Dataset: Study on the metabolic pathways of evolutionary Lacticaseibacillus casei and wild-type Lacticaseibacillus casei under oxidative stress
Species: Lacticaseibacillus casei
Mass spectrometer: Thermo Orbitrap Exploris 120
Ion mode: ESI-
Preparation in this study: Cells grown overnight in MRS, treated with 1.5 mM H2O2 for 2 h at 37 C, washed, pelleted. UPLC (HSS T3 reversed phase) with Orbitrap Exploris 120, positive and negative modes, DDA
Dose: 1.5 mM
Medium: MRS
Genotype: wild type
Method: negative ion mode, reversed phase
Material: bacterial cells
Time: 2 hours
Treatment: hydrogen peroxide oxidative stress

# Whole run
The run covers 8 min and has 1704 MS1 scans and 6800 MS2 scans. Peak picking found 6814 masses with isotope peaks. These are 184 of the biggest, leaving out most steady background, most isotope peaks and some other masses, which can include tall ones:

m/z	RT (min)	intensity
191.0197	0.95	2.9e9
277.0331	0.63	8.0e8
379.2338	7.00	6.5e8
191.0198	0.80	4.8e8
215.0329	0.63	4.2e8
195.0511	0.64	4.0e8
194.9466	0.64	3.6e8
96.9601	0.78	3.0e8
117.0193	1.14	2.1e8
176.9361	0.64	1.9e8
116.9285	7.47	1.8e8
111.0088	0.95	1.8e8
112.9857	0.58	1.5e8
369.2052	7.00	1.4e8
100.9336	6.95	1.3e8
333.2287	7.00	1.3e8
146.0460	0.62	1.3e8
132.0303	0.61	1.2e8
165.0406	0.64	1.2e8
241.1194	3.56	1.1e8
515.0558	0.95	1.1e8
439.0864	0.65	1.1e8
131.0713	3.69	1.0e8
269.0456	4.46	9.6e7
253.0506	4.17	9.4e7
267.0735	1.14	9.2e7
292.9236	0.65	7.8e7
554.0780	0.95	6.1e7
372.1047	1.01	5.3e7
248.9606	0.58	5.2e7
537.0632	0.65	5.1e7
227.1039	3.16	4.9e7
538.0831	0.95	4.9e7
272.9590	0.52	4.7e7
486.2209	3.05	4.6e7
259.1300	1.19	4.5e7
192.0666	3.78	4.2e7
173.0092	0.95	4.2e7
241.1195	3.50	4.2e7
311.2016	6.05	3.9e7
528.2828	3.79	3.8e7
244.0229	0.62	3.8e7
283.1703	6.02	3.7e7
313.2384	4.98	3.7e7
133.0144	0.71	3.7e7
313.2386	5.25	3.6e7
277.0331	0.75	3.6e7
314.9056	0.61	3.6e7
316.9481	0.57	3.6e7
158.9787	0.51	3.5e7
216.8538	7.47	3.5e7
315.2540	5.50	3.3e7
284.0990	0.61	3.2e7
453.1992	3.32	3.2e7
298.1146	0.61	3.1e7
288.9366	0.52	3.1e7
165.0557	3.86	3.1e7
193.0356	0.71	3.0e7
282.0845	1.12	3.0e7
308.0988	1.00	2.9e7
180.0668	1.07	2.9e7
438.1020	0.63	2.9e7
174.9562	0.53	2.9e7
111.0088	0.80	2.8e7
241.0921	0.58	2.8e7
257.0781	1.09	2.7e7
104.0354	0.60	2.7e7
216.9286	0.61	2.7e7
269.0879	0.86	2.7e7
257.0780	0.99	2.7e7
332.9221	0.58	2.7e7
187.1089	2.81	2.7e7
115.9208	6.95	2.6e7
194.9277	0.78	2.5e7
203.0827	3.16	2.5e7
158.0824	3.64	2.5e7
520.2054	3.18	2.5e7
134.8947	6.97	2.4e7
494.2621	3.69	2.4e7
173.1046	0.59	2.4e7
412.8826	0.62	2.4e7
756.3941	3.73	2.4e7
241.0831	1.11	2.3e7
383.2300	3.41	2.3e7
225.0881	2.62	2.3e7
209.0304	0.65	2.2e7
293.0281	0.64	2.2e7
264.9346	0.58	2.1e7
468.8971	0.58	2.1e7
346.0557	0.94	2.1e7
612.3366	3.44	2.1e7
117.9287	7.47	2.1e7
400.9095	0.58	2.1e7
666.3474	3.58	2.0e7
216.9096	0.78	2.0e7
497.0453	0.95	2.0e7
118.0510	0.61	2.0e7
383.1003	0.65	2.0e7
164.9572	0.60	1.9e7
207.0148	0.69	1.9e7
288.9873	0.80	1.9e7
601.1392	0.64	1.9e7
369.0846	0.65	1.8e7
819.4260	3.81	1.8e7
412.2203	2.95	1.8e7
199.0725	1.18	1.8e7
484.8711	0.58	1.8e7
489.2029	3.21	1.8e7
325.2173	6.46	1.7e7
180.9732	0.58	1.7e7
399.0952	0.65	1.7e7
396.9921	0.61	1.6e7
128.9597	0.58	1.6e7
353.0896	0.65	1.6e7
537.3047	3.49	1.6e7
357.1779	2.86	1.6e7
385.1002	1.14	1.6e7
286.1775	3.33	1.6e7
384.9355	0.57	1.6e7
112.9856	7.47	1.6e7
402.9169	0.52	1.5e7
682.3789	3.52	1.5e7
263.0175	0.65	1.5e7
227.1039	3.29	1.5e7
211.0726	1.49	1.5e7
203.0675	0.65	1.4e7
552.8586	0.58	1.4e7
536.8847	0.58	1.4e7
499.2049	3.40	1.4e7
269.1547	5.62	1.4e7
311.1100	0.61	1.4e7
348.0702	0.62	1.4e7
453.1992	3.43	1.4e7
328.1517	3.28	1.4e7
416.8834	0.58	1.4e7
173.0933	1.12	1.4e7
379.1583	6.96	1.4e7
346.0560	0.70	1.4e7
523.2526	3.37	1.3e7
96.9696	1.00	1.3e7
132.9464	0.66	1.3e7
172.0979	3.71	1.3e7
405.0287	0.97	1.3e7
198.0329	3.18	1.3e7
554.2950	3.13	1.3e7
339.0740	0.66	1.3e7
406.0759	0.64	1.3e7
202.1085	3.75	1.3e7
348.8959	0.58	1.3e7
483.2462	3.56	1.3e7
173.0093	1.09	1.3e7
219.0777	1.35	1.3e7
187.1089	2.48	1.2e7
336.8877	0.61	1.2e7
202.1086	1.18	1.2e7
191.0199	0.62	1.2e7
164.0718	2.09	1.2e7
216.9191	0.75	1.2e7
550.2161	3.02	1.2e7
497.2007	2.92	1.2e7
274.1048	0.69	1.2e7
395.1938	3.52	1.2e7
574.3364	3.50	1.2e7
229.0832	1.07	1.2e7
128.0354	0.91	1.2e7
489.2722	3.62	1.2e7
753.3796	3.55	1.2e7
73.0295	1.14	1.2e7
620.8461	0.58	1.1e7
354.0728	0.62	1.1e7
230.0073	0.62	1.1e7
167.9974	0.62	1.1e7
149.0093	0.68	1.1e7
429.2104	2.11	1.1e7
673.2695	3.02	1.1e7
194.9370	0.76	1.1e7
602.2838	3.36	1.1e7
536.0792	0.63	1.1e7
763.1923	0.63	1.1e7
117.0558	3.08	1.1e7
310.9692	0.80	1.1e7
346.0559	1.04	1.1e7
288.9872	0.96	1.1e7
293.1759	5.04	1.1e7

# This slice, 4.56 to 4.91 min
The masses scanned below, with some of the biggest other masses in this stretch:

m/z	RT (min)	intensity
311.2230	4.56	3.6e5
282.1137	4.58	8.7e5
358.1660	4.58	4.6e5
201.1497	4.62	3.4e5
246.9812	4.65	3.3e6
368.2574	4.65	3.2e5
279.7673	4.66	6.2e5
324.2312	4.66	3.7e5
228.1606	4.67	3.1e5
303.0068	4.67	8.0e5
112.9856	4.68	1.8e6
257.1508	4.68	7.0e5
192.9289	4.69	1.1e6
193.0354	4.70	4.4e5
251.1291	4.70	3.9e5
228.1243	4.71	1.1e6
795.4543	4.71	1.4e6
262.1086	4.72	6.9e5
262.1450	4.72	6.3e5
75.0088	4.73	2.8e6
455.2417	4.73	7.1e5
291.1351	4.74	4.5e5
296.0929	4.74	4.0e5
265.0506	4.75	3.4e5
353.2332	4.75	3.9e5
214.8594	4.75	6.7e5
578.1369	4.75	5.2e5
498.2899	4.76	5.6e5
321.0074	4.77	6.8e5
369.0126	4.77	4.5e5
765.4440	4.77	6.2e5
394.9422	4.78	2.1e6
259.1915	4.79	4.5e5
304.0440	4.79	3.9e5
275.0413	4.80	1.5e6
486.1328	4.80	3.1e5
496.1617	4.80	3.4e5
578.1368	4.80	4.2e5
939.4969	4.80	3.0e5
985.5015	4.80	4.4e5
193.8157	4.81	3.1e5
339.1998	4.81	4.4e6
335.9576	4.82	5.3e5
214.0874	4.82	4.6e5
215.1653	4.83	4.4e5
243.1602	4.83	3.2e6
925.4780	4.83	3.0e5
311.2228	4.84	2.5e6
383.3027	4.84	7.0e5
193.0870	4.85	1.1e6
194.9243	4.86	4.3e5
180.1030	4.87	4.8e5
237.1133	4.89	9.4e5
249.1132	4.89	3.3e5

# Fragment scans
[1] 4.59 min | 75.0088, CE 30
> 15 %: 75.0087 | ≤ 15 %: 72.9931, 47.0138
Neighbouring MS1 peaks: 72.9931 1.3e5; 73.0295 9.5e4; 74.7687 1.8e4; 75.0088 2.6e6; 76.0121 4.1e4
Best ion formula, uncertain: C2H3O3-. Possibly formed in the source.

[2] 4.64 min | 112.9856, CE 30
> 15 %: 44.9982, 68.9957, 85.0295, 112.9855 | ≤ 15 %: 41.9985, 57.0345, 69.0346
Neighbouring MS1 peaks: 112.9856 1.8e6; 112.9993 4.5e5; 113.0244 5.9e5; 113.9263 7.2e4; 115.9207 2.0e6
Ion formula C2F3O2-; adduct and structure open.

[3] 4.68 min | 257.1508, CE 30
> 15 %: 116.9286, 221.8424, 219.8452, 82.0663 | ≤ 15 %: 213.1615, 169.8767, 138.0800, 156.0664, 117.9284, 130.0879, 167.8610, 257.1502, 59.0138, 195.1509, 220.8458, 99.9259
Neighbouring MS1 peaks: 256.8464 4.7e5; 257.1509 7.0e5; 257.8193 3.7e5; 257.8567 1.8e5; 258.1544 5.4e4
Best ion formula, uncertain: C12H21N2O4-. Much of the strong signal is not assigned to this ion. The spectrum may be mixed.

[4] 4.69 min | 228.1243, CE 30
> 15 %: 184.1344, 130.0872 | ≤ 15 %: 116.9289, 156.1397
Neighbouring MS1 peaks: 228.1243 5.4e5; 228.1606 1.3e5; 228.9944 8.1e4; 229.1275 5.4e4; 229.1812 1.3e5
Likely formula C11H19NO4 ([M-H]-, ion C11H18NO4-). Estimated probability 0.99.
Annotated peaks:
- 130.0872 C6H12NO2- loss of C5H6O2
- 156.1397 C9H18NO- loss of C2O3
- 184.1344 C10H18NO2- loss of CO2

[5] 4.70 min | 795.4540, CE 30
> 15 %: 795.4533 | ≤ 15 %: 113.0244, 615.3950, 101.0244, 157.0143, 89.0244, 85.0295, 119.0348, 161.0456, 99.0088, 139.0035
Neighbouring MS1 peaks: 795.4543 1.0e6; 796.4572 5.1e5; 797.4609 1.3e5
Likely formula C42H68O14 ([M-H]-, ion C42H67O14-). Estimated probability 1.00. Likely class: Prenol lipids.
Annotated peaks:
- 85.0295 C4H5O2-
- 89.0244 C3H5O3-
- 99.0088 C4H3O3-
- 101.0244 C4H5O3-
- 113.0244 C5H5O3-
- 119.0348 C4H7O4-
- 157.0143 C6H5O5-
- 161.0456 C6H9O5-
- 615.3950 C29H59O13- loss of C13H8O
- 795.4533 C42H67O14- precursor

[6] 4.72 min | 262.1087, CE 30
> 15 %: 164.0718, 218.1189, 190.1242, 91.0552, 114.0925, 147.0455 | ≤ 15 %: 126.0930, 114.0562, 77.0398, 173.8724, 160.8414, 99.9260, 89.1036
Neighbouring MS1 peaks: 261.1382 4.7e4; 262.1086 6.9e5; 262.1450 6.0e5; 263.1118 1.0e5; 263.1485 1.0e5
Likely formula C14H17NO4 ([M-H]-, ion C14H16NO4-). Estimated probability 0.99.
Candidates for C14H17NO4 [M-H]-, with the chance of each:
- 0.14 2-(2-oxopentanoylamino)-3-phenylpropanoic acid, CCCC(=O)C(=O)NC(Cc1ccccc1)C(=O)O
- 0.06 CC(C)C(=O)C(=O)NC(Cc1ccccc1)C(=O)O (in silico)
- 0.80 something else
Annotated peaks:
- 77.0398 C6H5- loss of C8H11NO4
- 91.0552 C7H7- loss of C7H9NO4
- 114.0562 C5H8NO2- loss of C9H8O2
- 114.0925 C6H12NO- loss of C8H4O3
- 126.0930 C7H12NO- loss of C7H4O3
- 147.0455 C9H7O2- loss of C5H9NO2
- 164.0718 C9H10NO2- loss of C5H6O2
- 190.1242 C12H16NO- loss of C2O3
- 218.1189 C13H16NO2- loss of CO2

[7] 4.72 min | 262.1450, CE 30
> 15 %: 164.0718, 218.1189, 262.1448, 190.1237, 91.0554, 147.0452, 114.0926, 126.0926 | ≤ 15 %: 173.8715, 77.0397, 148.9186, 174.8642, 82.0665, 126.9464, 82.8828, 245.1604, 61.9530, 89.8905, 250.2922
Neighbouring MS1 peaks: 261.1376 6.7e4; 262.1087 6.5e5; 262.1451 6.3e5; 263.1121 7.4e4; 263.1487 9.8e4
[M-H]- of C15H21NO3; probably Phe-C6:0, CCCCCC(=O)NC(Cc1ccccc1)C(=O)O or a near isomer. Estimated probability 0.85. The spectrum may be mixed.
Candidates for C15H21NO3 [M-H]-, with the chance of each:
- 0.48 Phe-C6:0, CCCCCC(=O)NC(Cc1ccccc1)C(=O)O
- 0.05 2-(4-methylpentanoylamino)-3-phenylpropanoic acid, CC(C)CCC(=O)NC(Cc1ccccc1)C(=O)O
- 0.47 something else
Annotated peaks:
- 77.0397 C6H5- loss of C9H15NO3
- 82.0665 C5H8N- loss of C10H12O3
- 91.0554 C7H7- loss of C8H13NO3
- 114.0926 C6H12NO- loss of C9H8O2
- 126.0926 C7H12NO- loss of C8H8O2
- 147.0452 C9H7O2- loss of C6H13NO
- 164.0718 C9H10NO2- loss of C6H10O
- 190.1237 C12H16NO- loss of C3H4O2
- 218.1189 C13H16NO2- loss of C2H4O
- 262.1448 C15H20NO3- precursor

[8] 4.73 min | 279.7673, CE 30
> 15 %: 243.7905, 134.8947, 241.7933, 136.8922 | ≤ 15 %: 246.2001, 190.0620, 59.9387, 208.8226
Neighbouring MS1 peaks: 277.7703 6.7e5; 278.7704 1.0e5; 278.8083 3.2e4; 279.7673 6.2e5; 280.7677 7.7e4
Reads as inorganic or metal-containing ion. Estimated probability 0.80.

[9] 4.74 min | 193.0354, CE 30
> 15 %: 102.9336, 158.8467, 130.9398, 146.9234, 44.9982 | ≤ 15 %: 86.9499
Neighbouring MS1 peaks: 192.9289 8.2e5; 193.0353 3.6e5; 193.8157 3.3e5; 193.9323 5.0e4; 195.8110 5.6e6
Best ion formula, uncertain: C6H9O7-. The call may need more than this one scan. Much of the strong signal is not assigned to this ion. The spectrum may be mixed.

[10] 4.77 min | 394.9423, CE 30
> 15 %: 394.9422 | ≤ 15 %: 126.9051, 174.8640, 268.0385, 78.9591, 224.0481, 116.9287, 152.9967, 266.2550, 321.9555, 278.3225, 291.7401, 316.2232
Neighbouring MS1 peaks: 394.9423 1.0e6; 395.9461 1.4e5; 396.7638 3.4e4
Reads as inorganic or metal-containing ion. Estimated probability 0.80.

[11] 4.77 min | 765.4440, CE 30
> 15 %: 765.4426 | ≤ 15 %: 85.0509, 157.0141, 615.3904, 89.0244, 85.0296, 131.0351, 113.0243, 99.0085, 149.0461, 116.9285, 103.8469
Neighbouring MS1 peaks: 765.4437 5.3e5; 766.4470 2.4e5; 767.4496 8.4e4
Ion formula C41H65O13-; adduct and structure open. Estimated probability 0.98.
Annotated peaks:
- 85.0296 C4H5O2-
- 89.0244 C3H5O3-
- 99.0085 C4H3O3-
- 113.0243 C5H5O3-
- 131.0351 C5H7O4-
- 149.0461 C5H9O5-
- 157.0141 C6H5O5-
- 615.3904 C36H55O8- loss of C5H10O5
- 765.4426 C41H65O13- precursor

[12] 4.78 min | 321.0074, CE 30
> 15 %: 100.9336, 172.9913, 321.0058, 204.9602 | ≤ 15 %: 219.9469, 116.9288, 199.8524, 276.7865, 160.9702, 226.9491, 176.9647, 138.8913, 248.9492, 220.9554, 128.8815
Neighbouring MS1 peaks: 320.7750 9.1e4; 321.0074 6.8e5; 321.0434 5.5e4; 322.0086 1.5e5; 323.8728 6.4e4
Reads as inorganic or metal-containing ion. Estimated probability 0.80.

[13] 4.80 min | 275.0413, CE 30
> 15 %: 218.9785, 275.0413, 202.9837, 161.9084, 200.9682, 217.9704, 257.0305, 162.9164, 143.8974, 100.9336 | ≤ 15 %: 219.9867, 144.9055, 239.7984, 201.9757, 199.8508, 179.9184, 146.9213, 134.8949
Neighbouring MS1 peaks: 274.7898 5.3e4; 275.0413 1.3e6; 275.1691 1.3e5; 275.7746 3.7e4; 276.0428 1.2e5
Reads as inorganic or metal-containing ion. Estimated probability 0.80.

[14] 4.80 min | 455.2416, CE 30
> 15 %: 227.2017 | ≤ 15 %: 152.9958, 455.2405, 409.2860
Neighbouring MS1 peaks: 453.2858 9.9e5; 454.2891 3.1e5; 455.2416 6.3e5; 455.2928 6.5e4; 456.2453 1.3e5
Level 3: LPG 14:0 | C20H41O9P | [M-H]-.
Annotated peaks:
- 152.9958 C3H6O5P-
- 227.2017 C14H27O2-
- 455.2405 C20H40O9P- precursor

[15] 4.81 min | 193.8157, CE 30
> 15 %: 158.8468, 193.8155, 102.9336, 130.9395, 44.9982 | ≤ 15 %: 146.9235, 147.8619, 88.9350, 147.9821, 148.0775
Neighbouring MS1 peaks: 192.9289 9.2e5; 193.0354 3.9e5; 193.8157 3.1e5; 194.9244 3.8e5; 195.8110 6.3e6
Reads as inorganic or metal-containing ion. Estimated probability 0.80. The spectrum may be mixed.

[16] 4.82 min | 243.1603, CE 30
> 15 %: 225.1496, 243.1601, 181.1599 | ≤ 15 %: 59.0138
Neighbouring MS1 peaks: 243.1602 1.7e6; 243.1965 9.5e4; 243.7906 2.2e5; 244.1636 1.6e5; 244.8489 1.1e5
[M-H]- of C13H24O4; probably Brassylic acid, O=C(O)CCCCCCCCCCCC(=O)O or a near isomer. Estimated probability 0.86. Likely class: Fatty Acyls.
Annotated peaks:
- 181.1599 C12H21O- loss of CH2O3
- 225.1496 C13H21O3- loss of H2O
- 243.1601 C13H23O4- precursor

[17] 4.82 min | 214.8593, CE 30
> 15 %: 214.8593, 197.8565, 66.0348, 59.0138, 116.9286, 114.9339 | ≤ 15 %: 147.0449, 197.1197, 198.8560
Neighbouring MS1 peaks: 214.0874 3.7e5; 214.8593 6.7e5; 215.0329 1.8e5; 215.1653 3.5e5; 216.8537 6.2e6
No confident formula. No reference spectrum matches. The spectrum may be mixed.

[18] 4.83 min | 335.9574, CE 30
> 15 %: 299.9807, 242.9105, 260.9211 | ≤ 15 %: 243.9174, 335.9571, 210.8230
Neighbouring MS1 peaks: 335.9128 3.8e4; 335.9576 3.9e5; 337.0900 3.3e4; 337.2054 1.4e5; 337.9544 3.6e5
Reads as inorganic or metal-containing ion. Estimated probability 0.80.

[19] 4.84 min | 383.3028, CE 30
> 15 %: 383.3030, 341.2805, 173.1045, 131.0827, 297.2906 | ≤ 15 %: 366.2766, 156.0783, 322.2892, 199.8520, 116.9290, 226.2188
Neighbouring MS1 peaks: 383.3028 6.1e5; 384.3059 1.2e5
Tentatively C14:0 N-Acyl Arginine, CCCCCCCCCCCCCC(=O)NC(CCCN=C(N)N)C(=O)O or a related isomer (C20H40N4O3, [M-H]-). Estimated probability 0.50. Likely class: Carboxylic acids and derivatives.
Candidates for C20H40N4O3 [M-H]-, with the chance of each:
- 0.17 C14:0 N-Acyl Arginine, CCCCCCCCCCCCCC(=O)NC(CCCN=C(N)N)C(=O)O
- 0.04 2-amino-5-[carbamimidoyl(tetradecanoyl)amino]pentanoic acid, CCCCCCCCCCCCCC(=O)N(CCCC(N)C(=O)O)C(=N)N
- 0.79 something else
Annotated peaks:
- 131.0827 C5H11N2O2-
- 156.0783 C6H10N3O2-
- 173.1045 C6H13N4O2-
- 297.2906 C18H37N2O- loss of C2H2N2O2
- 341.2805 C19H37N2O3- loss of CH2N2
- 366.2766 C20H36N3O3- loss of NH3
- 383.3030 C20H39N4O3- precursor

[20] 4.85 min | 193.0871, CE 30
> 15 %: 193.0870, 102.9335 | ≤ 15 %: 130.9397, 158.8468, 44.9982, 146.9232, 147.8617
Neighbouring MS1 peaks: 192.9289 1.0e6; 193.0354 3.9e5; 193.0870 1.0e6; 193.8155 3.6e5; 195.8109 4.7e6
Reads as inorganic or metal-containing ion. Estimated probability 0.80. The spectrum may be mixed.

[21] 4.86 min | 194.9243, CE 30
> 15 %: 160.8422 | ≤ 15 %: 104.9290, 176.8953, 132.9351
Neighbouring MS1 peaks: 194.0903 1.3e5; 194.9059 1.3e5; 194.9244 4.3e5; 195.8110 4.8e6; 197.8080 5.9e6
Reads as inorganic or metal-containing ion. Estimated probability 0.80.

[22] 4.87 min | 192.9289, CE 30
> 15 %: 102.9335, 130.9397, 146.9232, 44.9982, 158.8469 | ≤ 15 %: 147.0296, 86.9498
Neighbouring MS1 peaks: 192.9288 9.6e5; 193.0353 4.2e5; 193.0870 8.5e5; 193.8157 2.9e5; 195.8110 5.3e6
Reads as inorganic or metal-containing ion. Estimated probability 0.80. The spectrum may be mixed.

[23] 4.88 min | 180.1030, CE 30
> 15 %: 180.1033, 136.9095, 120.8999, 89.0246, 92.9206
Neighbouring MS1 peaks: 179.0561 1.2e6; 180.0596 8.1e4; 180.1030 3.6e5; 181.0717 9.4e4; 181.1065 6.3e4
Best ion formula, uncertain: C10H14NO2-. A better scan would help confirm this.

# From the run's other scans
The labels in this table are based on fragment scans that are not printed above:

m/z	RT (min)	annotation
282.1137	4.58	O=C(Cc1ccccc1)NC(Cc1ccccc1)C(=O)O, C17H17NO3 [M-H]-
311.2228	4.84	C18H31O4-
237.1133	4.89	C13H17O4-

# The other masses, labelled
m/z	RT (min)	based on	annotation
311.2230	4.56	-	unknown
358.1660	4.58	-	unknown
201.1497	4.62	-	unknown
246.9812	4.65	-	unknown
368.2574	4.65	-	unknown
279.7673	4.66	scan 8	probably an inorganic or metal-containing ion
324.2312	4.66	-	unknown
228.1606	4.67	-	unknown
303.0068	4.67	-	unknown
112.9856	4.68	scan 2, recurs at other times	probably C2F3O2- (perhaps background, or a peak's tail)
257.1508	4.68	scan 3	tentatively C12H21N2O4- (the spectrum may be mixed)
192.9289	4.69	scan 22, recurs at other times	probably an inorganic or metal-containing ion (perhaps background, or a peak's tail)
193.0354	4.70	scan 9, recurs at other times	tentatively C6H9O7- (the spectrum may be mixed) (perhaps background, or a peak's tail)
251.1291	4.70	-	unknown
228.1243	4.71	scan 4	probably C11H19NO4 [M-H]-
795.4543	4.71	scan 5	probably C42H68O14 [M-H]-
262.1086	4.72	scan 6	probably C14H17NO4 [M-H]-
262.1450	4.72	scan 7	likely Phe-C6:0 or an isomer, C15H21NO3 [M-H]- (the spectrum may be mixed)
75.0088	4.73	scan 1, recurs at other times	tentatively C2H3O3- (perhaps background, or a peak's tail)
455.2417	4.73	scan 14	LPG 14:0, C20H41O9P [M-H]-
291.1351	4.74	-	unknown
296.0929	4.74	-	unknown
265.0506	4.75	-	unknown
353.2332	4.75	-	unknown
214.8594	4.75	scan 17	unknown
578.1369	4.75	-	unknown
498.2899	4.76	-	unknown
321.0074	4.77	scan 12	probably an inorganic or metal-containing ion
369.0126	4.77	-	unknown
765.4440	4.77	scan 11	C41H65O13-
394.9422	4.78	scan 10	probably an inorganic or metal-containing ion
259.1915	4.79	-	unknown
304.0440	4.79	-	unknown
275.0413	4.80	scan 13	probably an inorganic or metal-containing ion
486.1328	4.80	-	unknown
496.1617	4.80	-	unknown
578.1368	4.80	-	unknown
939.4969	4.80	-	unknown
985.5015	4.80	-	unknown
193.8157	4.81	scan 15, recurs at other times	probably an inorganic or metal-containing ion (perhaps background, or a peak's tail)
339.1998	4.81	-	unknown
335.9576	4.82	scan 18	probably an inorganic or metal-containing ion
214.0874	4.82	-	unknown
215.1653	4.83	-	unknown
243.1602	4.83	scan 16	likely Brassylic acid or an isomer, C13H24O4 [M-H]-, usually a lab contaminant
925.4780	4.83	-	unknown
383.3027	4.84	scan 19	tentatively C14:0 N-Acyl Arginine or an isomer, C20H40N4O3 [M-H]-
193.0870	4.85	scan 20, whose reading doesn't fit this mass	unknown
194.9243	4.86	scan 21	probably an inorganic or metal-containing ion
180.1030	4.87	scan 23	tentatively C10H14NO2-
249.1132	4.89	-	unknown